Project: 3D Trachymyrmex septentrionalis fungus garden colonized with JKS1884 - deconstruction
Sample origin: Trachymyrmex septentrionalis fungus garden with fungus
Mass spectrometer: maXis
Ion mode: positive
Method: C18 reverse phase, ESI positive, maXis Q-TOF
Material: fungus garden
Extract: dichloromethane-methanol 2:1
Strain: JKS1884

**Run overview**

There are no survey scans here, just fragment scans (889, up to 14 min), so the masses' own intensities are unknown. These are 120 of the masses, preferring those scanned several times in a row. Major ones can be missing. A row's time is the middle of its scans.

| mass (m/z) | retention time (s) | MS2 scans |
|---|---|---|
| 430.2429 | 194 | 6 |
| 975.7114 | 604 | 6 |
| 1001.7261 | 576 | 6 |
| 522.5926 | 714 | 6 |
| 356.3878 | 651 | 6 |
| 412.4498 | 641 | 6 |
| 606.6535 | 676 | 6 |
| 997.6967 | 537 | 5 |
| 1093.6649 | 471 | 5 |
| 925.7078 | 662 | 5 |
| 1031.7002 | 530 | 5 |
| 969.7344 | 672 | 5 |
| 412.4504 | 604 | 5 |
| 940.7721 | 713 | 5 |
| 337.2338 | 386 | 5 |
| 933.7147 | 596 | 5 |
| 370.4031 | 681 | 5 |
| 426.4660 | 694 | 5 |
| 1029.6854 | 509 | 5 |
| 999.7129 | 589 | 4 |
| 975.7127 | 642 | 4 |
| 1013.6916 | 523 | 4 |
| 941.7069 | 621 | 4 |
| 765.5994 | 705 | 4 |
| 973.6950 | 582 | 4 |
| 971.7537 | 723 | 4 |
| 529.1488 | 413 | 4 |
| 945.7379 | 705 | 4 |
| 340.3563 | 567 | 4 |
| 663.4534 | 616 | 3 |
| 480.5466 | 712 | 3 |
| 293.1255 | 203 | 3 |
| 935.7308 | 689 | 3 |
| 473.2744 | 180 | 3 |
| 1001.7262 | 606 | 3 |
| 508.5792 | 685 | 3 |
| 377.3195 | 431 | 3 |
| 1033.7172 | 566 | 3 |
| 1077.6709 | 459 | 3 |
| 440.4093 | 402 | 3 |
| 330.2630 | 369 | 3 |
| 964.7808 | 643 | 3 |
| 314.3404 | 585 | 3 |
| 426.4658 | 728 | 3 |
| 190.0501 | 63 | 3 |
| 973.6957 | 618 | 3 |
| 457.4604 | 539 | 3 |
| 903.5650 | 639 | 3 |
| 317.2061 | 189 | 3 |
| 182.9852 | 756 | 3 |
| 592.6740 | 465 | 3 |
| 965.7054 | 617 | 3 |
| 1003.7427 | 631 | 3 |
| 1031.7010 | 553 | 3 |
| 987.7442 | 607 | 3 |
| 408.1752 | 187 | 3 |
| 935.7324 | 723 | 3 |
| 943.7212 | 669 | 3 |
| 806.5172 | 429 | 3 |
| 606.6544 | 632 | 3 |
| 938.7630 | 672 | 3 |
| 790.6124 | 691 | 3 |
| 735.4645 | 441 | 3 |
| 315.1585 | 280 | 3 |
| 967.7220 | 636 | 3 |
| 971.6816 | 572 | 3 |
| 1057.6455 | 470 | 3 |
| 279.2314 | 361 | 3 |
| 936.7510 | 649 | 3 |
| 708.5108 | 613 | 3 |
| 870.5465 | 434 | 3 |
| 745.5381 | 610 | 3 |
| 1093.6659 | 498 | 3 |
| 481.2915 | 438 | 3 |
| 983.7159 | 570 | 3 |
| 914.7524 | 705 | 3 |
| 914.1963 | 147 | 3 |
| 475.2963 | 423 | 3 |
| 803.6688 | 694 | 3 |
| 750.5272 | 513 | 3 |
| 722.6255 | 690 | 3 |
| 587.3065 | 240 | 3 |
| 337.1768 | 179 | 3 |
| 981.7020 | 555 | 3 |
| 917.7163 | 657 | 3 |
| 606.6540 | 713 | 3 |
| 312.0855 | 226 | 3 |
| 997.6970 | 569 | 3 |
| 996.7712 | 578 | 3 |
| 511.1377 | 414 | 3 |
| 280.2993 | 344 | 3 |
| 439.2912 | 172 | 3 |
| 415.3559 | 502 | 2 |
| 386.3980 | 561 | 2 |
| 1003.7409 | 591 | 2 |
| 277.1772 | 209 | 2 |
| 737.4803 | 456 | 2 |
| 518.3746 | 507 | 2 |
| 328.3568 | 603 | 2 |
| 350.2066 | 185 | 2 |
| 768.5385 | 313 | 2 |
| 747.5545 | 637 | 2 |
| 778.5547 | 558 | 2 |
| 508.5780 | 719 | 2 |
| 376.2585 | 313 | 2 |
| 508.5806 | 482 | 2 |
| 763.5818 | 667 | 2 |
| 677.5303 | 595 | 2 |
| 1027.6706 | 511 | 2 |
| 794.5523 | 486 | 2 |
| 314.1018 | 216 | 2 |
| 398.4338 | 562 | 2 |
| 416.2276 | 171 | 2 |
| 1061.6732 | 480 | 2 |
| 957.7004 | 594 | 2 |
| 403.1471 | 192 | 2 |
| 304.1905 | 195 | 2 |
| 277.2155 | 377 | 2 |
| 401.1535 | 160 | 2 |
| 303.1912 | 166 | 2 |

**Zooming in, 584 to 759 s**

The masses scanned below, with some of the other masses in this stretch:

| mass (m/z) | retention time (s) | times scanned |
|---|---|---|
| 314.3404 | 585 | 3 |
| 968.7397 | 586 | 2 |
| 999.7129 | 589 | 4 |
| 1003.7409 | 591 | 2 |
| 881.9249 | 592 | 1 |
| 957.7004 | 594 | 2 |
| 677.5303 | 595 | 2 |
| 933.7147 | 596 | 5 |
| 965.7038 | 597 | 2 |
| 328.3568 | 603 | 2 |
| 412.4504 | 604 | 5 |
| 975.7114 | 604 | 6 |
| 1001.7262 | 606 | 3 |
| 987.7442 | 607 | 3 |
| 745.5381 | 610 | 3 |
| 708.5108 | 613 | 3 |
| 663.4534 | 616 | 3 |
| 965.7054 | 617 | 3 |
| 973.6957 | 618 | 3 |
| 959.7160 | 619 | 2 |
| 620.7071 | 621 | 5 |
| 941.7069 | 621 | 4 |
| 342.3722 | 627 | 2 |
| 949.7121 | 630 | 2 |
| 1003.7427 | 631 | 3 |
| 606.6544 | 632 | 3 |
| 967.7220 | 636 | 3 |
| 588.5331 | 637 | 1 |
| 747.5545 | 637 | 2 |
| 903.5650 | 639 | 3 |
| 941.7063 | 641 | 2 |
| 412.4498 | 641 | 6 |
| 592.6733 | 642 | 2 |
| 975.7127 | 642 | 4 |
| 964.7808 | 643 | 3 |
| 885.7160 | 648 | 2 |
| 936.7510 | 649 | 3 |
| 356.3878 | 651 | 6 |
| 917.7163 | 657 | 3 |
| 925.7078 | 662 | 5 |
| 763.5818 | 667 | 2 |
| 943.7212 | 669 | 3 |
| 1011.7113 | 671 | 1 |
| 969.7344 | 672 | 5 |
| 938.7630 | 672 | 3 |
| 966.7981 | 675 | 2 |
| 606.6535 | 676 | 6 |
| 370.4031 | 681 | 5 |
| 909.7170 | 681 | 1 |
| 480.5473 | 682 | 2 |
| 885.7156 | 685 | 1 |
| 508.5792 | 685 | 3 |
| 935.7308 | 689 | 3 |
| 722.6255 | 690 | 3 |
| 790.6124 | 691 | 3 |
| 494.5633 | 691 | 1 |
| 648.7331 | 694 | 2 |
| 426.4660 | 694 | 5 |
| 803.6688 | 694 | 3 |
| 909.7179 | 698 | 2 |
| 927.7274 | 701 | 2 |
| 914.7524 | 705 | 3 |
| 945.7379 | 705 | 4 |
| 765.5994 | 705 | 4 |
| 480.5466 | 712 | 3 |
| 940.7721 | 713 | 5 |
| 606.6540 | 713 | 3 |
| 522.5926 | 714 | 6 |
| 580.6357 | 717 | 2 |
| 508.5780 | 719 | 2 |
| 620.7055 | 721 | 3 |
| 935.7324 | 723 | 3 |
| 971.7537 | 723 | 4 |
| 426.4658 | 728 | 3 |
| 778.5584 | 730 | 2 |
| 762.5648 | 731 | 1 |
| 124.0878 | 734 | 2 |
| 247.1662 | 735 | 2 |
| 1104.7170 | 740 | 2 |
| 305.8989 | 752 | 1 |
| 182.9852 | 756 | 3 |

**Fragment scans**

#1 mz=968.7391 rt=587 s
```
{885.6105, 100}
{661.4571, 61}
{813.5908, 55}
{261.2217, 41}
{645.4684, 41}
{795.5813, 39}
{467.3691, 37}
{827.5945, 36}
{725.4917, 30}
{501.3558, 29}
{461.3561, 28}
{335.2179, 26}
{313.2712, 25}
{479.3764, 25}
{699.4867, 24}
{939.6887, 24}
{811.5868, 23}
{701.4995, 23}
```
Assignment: Unknown.

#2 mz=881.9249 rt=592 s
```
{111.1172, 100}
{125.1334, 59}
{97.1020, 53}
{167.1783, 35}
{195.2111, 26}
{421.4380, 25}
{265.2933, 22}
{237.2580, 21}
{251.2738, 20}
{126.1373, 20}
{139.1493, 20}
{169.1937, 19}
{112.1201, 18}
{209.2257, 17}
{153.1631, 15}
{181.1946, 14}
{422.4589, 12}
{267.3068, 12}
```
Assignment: Low-mass fragments fit 125.1334 C9H17+, 111.1172 C8H15+, 97.1020 C7H13+.

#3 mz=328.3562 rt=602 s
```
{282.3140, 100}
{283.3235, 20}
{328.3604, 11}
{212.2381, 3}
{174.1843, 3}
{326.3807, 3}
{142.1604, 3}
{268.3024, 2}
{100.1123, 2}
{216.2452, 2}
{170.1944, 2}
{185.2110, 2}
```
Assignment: Best ion formula, uncertain: C21H46NO+. This spectrum alone may not be enough to confirm it.

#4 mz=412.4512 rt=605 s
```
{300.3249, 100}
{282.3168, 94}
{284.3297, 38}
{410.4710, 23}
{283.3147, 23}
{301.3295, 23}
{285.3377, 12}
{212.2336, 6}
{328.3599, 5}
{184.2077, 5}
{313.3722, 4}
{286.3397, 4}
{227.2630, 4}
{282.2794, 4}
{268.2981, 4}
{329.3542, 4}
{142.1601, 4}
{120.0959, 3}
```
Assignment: The ion is C27H58NO+. This scan alone may not settle the call.

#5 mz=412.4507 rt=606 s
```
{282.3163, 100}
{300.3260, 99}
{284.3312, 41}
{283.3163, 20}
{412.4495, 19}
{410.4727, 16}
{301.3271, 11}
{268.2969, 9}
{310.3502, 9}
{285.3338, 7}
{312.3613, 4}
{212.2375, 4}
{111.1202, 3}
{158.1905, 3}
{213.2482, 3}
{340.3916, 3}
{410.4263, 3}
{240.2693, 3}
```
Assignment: Best ion formula, uncertain: C27H58NO+.
Fragment ions:
  282.3163 C19H40N+
  284.3312 C19H42N+
  300.3260 C19H42NO+
  312.3613 C21H46N+
  412.4495 C27H58NO+ (precursor)

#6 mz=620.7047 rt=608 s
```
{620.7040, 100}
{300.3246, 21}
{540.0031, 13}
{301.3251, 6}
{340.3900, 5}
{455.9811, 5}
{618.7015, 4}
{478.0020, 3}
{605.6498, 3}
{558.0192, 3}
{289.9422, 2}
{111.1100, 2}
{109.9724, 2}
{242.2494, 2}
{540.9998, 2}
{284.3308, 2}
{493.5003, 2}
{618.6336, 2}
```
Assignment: Likely inorganic or metal-containing ion. This scan alone may not settle the call.

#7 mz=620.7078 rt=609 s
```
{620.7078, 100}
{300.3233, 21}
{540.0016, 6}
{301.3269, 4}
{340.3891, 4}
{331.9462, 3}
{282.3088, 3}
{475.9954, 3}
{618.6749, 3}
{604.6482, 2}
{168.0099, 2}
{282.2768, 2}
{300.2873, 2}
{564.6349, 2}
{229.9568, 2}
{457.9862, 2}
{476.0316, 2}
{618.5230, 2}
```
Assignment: Likely inorganic or metal-containing ion. This scan alone may not settle the call.

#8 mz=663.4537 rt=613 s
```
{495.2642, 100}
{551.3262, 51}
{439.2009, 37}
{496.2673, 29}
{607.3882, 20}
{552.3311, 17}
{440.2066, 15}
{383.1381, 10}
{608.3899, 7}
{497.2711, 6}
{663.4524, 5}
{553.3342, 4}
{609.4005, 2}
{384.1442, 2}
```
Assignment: C42H63O4P, seen as [M+H]+. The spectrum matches Tris(2,4-di-tert-butylphenyl)phosphate, CC(C)(C)c1cc(C(C)(C)C)ccc1OP(=O)(Oc1ccc(C(C)(C)C)cc1C(C)(C)C)Oc1ccc(C(C)(C)C)cc1C(C)(C)C (MSI level 2). Class: Organic phosphoric acids and derivatives.
Fragment ions:
  495.2642 C30H40O4P+
  663.4524 C42H64O4P+ (precursor)

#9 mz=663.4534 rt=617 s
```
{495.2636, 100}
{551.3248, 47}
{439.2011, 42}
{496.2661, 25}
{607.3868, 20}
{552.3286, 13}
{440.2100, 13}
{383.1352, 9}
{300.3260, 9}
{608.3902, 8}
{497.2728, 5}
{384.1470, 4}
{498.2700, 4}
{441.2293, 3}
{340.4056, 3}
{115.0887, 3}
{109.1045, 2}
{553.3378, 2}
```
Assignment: Best ion formula, uncertain: C42H64O4P+. This ion alone may not settle the call.

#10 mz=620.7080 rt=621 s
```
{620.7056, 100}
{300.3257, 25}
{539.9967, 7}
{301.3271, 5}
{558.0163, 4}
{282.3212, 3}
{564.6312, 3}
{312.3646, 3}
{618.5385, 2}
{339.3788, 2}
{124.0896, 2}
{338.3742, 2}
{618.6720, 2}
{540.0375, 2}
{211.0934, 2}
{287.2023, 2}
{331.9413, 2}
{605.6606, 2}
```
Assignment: Likely inorganic or metal-containing ion. This scan alone may not settle the call.

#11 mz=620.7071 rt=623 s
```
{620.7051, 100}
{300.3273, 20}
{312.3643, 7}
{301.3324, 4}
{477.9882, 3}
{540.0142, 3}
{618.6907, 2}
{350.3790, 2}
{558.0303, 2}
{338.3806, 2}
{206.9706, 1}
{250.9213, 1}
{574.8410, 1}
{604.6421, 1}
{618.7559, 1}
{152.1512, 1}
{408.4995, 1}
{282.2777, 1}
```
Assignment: Likely inorganic or metal-containing ion. This scan alone may not settle the call.

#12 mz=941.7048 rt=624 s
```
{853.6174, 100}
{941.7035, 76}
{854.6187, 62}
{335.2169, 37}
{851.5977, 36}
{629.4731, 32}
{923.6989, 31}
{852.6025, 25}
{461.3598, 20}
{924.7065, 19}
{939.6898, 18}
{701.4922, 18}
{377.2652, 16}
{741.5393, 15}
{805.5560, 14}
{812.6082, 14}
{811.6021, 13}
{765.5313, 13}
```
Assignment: Best ion formula, uncertain: C55H98NaO10+. This spectrum alone may not be enough to confirm it.

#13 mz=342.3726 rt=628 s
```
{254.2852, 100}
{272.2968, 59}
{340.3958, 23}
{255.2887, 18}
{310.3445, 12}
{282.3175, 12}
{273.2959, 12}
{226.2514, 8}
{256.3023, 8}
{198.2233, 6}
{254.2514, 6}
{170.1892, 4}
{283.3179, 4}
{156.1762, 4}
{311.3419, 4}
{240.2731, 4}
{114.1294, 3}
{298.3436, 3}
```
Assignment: Tentative formulas, best first: C22H48NO+, score 0.48.

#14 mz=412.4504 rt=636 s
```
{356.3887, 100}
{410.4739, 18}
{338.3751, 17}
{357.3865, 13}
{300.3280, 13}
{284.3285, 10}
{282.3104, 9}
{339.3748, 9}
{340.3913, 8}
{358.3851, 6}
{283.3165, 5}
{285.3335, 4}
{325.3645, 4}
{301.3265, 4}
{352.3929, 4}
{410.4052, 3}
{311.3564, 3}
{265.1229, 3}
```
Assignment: Neutral losses: C4H8 to 356.3887. Tentative formulas, best first: C27H58NO+, score 0.23.

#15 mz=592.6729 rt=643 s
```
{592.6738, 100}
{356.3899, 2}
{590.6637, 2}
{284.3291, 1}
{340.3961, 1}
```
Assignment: Best ion formula, uncertain: C41H86N+.

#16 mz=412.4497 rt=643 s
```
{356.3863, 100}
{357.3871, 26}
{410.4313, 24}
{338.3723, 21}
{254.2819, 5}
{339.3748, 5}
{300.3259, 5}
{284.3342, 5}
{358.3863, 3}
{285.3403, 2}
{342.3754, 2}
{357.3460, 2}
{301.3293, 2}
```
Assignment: Best ion formula, uncertain: C27H58NO+. This scan alone may not settle the call.

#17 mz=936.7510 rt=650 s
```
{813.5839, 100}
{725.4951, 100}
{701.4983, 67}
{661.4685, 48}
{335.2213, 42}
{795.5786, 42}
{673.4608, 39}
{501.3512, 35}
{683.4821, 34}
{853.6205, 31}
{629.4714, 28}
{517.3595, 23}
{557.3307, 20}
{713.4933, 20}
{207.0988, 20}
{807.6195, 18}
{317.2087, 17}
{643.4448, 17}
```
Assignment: Not annotated.

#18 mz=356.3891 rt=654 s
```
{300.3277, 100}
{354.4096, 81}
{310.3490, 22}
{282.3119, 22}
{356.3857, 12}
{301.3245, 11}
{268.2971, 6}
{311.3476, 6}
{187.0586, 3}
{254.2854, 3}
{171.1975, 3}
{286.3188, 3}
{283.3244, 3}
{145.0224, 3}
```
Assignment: Neutral losses: C2H6O to 310.3490, C4H8 to 300.3277.

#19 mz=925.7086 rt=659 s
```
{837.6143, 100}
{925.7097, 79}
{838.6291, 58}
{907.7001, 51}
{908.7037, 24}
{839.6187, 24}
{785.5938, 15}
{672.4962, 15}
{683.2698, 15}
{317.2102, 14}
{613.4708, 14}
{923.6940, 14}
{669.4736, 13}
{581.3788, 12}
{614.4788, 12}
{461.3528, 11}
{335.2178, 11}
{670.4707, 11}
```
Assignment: Best ion formula, uncertain: C55H98NaO9+.

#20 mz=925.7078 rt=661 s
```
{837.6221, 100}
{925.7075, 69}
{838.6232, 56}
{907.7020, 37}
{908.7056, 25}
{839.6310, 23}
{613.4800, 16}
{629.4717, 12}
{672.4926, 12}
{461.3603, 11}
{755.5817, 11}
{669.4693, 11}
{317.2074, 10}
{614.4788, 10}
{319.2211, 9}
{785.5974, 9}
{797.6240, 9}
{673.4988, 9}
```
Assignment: Best ion formula, uncertain: C55H98NaO9+.
Fragment ions:
  461.3603 C27H50NaO4+
  613.4800 C37H66NaO5+
  669.4693 C39H66NaO7+
  672.4926 C39H69NaO7+•
  673.4988 C39H70NaO7+
  785.5974 C48H81O8+
  797.6240 C48H86NaO7+
  837.6221 C50H86NaO8+ (C5H12O lost)
  907.7020 C55H96NaO8+ (H2O lost)
  908.7056 C55H97NaO8+•
  925.7075 C55H98NaO9+ (precursor)

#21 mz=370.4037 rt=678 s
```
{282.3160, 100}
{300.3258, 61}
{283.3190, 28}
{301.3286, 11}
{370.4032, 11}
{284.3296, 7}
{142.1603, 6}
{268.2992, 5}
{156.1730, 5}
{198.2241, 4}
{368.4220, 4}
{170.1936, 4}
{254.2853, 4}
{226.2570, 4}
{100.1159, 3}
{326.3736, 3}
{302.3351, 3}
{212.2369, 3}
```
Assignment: Tentative formulas, best first: C24H52NO+, score 0.67. If right, neutral C24H51NO, [M+H]+. If C24H52NO+: assigned ions: 300.3258 C19H42NO+, 282.3160 C19H40N+, 268.2992 C18H38N+, 142.1603 C9H20N+.

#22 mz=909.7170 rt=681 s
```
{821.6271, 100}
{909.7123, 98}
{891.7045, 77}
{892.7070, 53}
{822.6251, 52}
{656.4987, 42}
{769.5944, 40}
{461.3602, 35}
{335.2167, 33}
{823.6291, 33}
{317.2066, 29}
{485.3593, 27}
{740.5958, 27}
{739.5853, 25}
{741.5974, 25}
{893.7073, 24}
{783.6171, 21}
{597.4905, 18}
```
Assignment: Best ion formula, uncertain: C55H98NaO8+.
Fragment ions:
  461.3602 C27H50NaO4+
  485.3593 C29H50NaO4+
  597.4905 C39H65O4+
  769.5944 C46H82NaO7+
  783.6171 C49H83O7+
  821.6271 C50H86NaO7+ (C5H12O lost)
  891.7045 C55H96NaO7+ (H2O lost)
  909.7123 C55H98NaO8+ (precursor)

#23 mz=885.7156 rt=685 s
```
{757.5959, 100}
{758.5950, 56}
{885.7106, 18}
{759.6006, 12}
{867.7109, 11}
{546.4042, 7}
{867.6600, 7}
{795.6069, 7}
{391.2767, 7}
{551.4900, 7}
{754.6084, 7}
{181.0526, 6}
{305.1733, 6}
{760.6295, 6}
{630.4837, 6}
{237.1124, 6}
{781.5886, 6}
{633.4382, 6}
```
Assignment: Neutral losses: H2O to 867.7109.

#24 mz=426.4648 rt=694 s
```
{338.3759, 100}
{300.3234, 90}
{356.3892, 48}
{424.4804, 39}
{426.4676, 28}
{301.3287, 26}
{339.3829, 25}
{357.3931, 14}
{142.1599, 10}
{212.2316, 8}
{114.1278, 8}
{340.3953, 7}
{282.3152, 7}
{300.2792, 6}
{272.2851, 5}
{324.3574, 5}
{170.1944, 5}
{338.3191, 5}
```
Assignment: Low-mass fragments fit 142.1599 C9H20N+, 114.1278 C7H16N+.

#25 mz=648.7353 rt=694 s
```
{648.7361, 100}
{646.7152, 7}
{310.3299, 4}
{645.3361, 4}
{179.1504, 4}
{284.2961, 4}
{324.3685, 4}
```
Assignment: Best ion formula, uncertain: C45H94N+. This scan alone may not settle the call.

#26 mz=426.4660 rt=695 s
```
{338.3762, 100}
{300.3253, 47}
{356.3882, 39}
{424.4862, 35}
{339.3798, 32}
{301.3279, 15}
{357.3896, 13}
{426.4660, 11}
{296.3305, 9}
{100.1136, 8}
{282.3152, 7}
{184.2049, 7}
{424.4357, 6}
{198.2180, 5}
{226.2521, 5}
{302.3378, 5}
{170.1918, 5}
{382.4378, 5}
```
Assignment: Best ion formula, uncertain: C28H60NO+. This scan alone may not settle the call.

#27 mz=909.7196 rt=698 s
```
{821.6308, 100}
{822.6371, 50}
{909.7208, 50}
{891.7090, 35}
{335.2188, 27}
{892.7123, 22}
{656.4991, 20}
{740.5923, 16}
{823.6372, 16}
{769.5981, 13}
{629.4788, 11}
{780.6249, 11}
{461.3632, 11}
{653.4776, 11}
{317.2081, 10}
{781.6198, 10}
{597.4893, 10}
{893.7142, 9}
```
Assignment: Best ion formula, uncertain: C55H98NaO8+.
Fragment ions:
  317.2081 C18H30NaO3+
  335.2188 C18H32NaO4+
  653.4776 C39H66NaO6+
  780.6249 C48H85NaO6+•
  821.6308 C50H86NaO7+ (C5H12O lost)
  822.6371 C50H87NaO7+•
  891.7090 C55H96NaO7+ (H2O lost)
  892.7123 C55H97NaO7+•
  909.7208 C55H98NaO8+ (precursor)

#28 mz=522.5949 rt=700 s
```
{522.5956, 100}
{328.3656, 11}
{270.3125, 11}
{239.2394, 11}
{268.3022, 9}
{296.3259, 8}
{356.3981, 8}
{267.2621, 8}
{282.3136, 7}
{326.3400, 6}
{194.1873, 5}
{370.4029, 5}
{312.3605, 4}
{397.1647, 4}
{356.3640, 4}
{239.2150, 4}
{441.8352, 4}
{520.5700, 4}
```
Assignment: The ion is C36H76N+. This scan alone may not settle the call.

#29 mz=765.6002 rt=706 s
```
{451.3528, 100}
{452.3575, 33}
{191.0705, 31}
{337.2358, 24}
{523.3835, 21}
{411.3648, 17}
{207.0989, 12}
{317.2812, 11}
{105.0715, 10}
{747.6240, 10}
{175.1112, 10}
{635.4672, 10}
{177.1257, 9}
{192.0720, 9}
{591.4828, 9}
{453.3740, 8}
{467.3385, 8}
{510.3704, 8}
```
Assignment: No annotation.

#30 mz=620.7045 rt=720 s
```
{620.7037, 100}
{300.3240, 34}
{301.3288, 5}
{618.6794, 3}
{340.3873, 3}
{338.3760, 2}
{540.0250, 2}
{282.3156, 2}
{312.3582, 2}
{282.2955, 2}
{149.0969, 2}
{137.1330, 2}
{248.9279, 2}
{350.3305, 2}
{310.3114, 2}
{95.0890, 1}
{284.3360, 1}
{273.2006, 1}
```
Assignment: Likely inorganic or metal-containing ion. This scan alone may not settle the call.

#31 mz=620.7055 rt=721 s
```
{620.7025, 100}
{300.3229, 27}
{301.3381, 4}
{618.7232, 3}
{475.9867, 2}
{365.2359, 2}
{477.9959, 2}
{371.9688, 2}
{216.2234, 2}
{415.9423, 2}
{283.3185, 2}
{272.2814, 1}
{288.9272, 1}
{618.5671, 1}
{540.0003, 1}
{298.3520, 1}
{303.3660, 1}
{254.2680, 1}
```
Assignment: Likely inorganic or metal-containing ion. This scan alone may not settle the call.

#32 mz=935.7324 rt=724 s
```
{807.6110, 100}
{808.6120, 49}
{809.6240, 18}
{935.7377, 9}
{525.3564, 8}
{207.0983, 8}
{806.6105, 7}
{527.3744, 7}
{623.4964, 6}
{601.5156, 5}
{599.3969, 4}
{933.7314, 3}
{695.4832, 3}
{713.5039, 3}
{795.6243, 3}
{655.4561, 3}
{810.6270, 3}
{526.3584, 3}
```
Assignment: Best ion formula, uncertain: C57H100NaO8+.
Fragment ions:
  601.5156 C37H70NaO4+
  807.6110 C49H84NaO7+
  809.6240 C49H86NaO7+

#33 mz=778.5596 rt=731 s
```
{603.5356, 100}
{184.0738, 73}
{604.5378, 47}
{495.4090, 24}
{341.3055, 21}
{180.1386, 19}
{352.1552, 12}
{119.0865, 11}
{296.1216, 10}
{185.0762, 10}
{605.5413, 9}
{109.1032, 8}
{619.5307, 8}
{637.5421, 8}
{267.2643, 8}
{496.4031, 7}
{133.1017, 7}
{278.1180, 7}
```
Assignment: Low-mass fragments fit 133.1017 C10H13+, 119.0865 C9H11+.

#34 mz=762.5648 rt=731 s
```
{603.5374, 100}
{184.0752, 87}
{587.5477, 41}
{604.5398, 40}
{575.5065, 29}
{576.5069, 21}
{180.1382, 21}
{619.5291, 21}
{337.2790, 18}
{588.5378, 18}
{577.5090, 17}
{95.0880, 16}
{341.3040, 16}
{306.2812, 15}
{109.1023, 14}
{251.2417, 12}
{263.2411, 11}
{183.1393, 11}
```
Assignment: Best ion formula, uncertain: C41H81NO9P+.
Fragment ions:
  109.1023 C8H13+
  180.1382 C11H18NO+
  183.1393 C11H19O2+
  184.0752 C12H10NO+
  306.2812 C20H36NO+
  341.3040 C21H41O3+
  575.5065 C37H67O4+
  588.5378 C38H70NO3+
  603.5374 C39H71O4+
  619.5291 C39H71O5+

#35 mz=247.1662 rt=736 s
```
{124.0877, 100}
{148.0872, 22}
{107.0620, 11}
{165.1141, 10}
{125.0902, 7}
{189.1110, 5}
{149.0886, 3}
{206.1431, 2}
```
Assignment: Best ion formula, uncertain: C12H19N6+.
Fragment ions:
  124.0877 C6H10N3+
  148.0872 C8H10N3+ (C4H9N3 lost)
  165.1141 C8H13N4+ (C4H6N2 lost)

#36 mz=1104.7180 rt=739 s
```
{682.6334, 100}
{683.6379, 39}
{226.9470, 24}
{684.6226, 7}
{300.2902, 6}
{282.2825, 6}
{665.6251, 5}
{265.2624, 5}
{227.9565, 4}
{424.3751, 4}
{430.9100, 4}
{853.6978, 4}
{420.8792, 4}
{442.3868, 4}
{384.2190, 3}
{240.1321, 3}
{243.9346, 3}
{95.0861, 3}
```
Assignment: Ion C54H107NO19P+, likely [M+H]+ of C54H106NO19P; structure open. This scan alone may not settle the call.
Structure candidates for C54H106NO19P [M+H]+, most likely first:
  MIPC-D (C24), CCCCCCCCCCCCCCCCCCCCCC(O)C(O)C(=O)NC(COP(=O)(O)OC1C(O)C(O)C(O)C(O)C1OC1OC(CO)C(O)C(O)C1O)C(O)C(O)CCCCCCCCCCCCCC (23%)
  none of these (77%)
Fragment ions:
  226.9470 C3H2NO9P+•
  300.2902 C18H38NO2+
  682.6334 C42H84NO5+

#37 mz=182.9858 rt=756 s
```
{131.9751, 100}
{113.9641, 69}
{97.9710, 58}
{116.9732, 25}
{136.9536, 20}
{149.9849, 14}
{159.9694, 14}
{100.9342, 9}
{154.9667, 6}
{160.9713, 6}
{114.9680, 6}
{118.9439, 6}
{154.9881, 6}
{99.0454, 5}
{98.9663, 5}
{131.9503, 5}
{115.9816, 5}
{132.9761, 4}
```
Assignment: Likely inorganic or metal-containing ion.

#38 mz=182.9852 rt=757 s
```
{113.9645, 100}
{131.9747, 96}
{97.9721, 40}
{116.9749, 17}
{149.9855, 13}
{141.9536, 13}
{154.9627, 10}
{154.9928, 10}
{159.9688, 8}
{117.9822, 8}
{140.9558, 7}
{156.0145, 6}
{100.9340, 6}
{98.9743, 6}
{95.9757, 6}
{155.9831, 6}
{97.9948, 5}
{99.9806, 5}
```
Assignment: Likely inorganic or metal-containing ion.

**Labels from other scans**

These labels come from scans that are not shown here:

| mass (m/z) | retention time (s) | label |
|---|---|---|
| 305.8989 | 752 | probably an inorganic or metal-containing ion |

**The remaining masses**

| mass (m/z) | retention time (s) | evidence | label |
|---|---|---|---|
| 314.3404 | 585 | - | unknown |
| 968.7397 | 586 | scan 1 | unknown |
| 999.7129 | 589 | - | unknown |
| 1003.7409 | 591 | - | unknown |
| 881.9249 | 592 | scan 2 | unknown |
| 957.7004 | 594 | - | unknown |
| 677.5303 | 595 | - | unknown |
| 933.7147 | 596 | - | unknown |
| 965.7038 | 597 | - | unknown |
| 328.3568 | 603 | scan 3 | tentatively C21H46NO+ |
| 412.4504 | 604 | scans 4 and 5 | probably C27H58NO+ |
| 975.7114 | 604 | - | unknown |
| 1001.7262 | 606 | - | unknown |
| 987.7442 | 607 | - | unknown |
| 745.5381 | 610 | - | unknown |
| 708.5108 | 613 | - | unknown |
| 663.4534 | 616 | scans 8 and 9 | putatively Tris(2,4-di-tert-butylphenyl)phosphate, C42H63O4P [M+H]+, usually a lab contaminant |
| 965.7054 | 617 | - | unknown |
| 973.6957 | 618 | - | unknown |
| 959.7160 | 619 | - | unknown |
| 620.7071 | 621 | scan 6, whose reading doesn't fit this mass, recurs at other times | unknown (perhaps background, or a peak's tail) |
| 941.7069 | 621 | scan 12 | tentatively C55H98NaO10+ |
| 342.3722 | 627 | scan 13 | unknown |
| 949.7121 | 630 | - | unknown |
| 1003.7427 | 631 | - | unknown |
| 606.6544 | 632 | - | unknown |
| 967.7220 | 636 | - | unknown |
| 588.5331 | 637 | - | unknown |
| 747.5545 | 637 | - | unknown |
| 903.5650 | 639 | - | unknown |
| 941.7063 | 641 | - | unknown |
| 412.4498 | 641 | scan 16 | tentatively C27H58NO+ |
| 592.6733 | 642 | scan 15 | tentatively C41H86N+ |
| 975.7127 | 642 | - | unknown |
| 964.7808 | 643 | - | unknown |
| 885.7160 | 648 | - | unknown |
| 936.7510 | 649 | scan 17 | unknown |
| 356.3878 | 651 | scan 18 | unknown |
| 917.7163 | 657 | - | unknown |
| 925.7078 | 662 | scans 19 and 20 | tentatively C55H98NaO9+ |
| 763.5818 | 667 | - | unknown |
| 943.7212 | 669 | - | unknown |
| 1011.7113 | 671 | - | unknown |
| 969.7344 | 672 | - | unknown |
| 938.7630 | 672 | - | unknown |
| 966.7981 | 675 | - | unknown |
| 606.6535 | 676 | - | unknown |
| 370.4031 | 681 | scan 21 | unknown |
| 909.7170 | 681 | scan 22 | tentatively C55H98NaO8+ |
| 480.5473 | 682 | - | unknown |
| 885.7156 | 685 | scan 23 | unknown |
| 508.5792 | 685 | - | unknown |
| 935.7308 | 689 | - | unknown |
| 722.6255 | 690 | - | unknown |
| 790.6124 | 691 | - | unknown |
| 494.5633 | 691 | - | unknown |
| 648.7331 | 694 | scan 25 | tentatively C45H94N+ |
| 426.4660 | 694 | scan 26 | tentatively C28H60NO+ |
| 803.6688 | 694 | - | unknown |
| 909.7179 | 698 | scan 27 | tentatively C55H98NaO8+ |
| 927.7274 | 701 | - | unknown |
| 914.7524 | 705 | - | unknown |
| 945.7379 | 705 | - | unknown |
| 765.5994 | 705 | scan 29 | unknown |
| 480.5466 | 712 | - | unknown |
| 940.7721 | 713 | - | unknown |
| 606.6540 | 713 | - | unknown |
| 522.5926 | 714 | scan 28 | probably C36H76N+ |
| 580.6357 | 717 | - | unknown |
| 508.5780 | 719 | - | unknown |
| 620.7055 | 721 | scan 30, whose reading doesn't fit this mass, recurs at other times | unknown (perhaps background, or a peak's tail) |
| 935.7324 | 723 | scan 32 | tentatively C57H100NaO8+ |
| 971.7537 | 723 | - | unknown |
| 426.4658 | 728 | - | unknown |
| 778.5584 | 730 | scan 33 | unknown |
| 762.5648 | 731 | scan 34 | tentatively C41H81NO9P+ |
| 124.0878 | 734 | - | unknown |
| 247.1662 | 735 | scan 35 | tentatively C12H19N6+ |
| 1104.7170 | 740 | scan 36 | probably C54H106NO19P [M+H]+ |
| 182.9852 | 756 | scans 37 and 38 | probably an inorganic or metal-containing ion |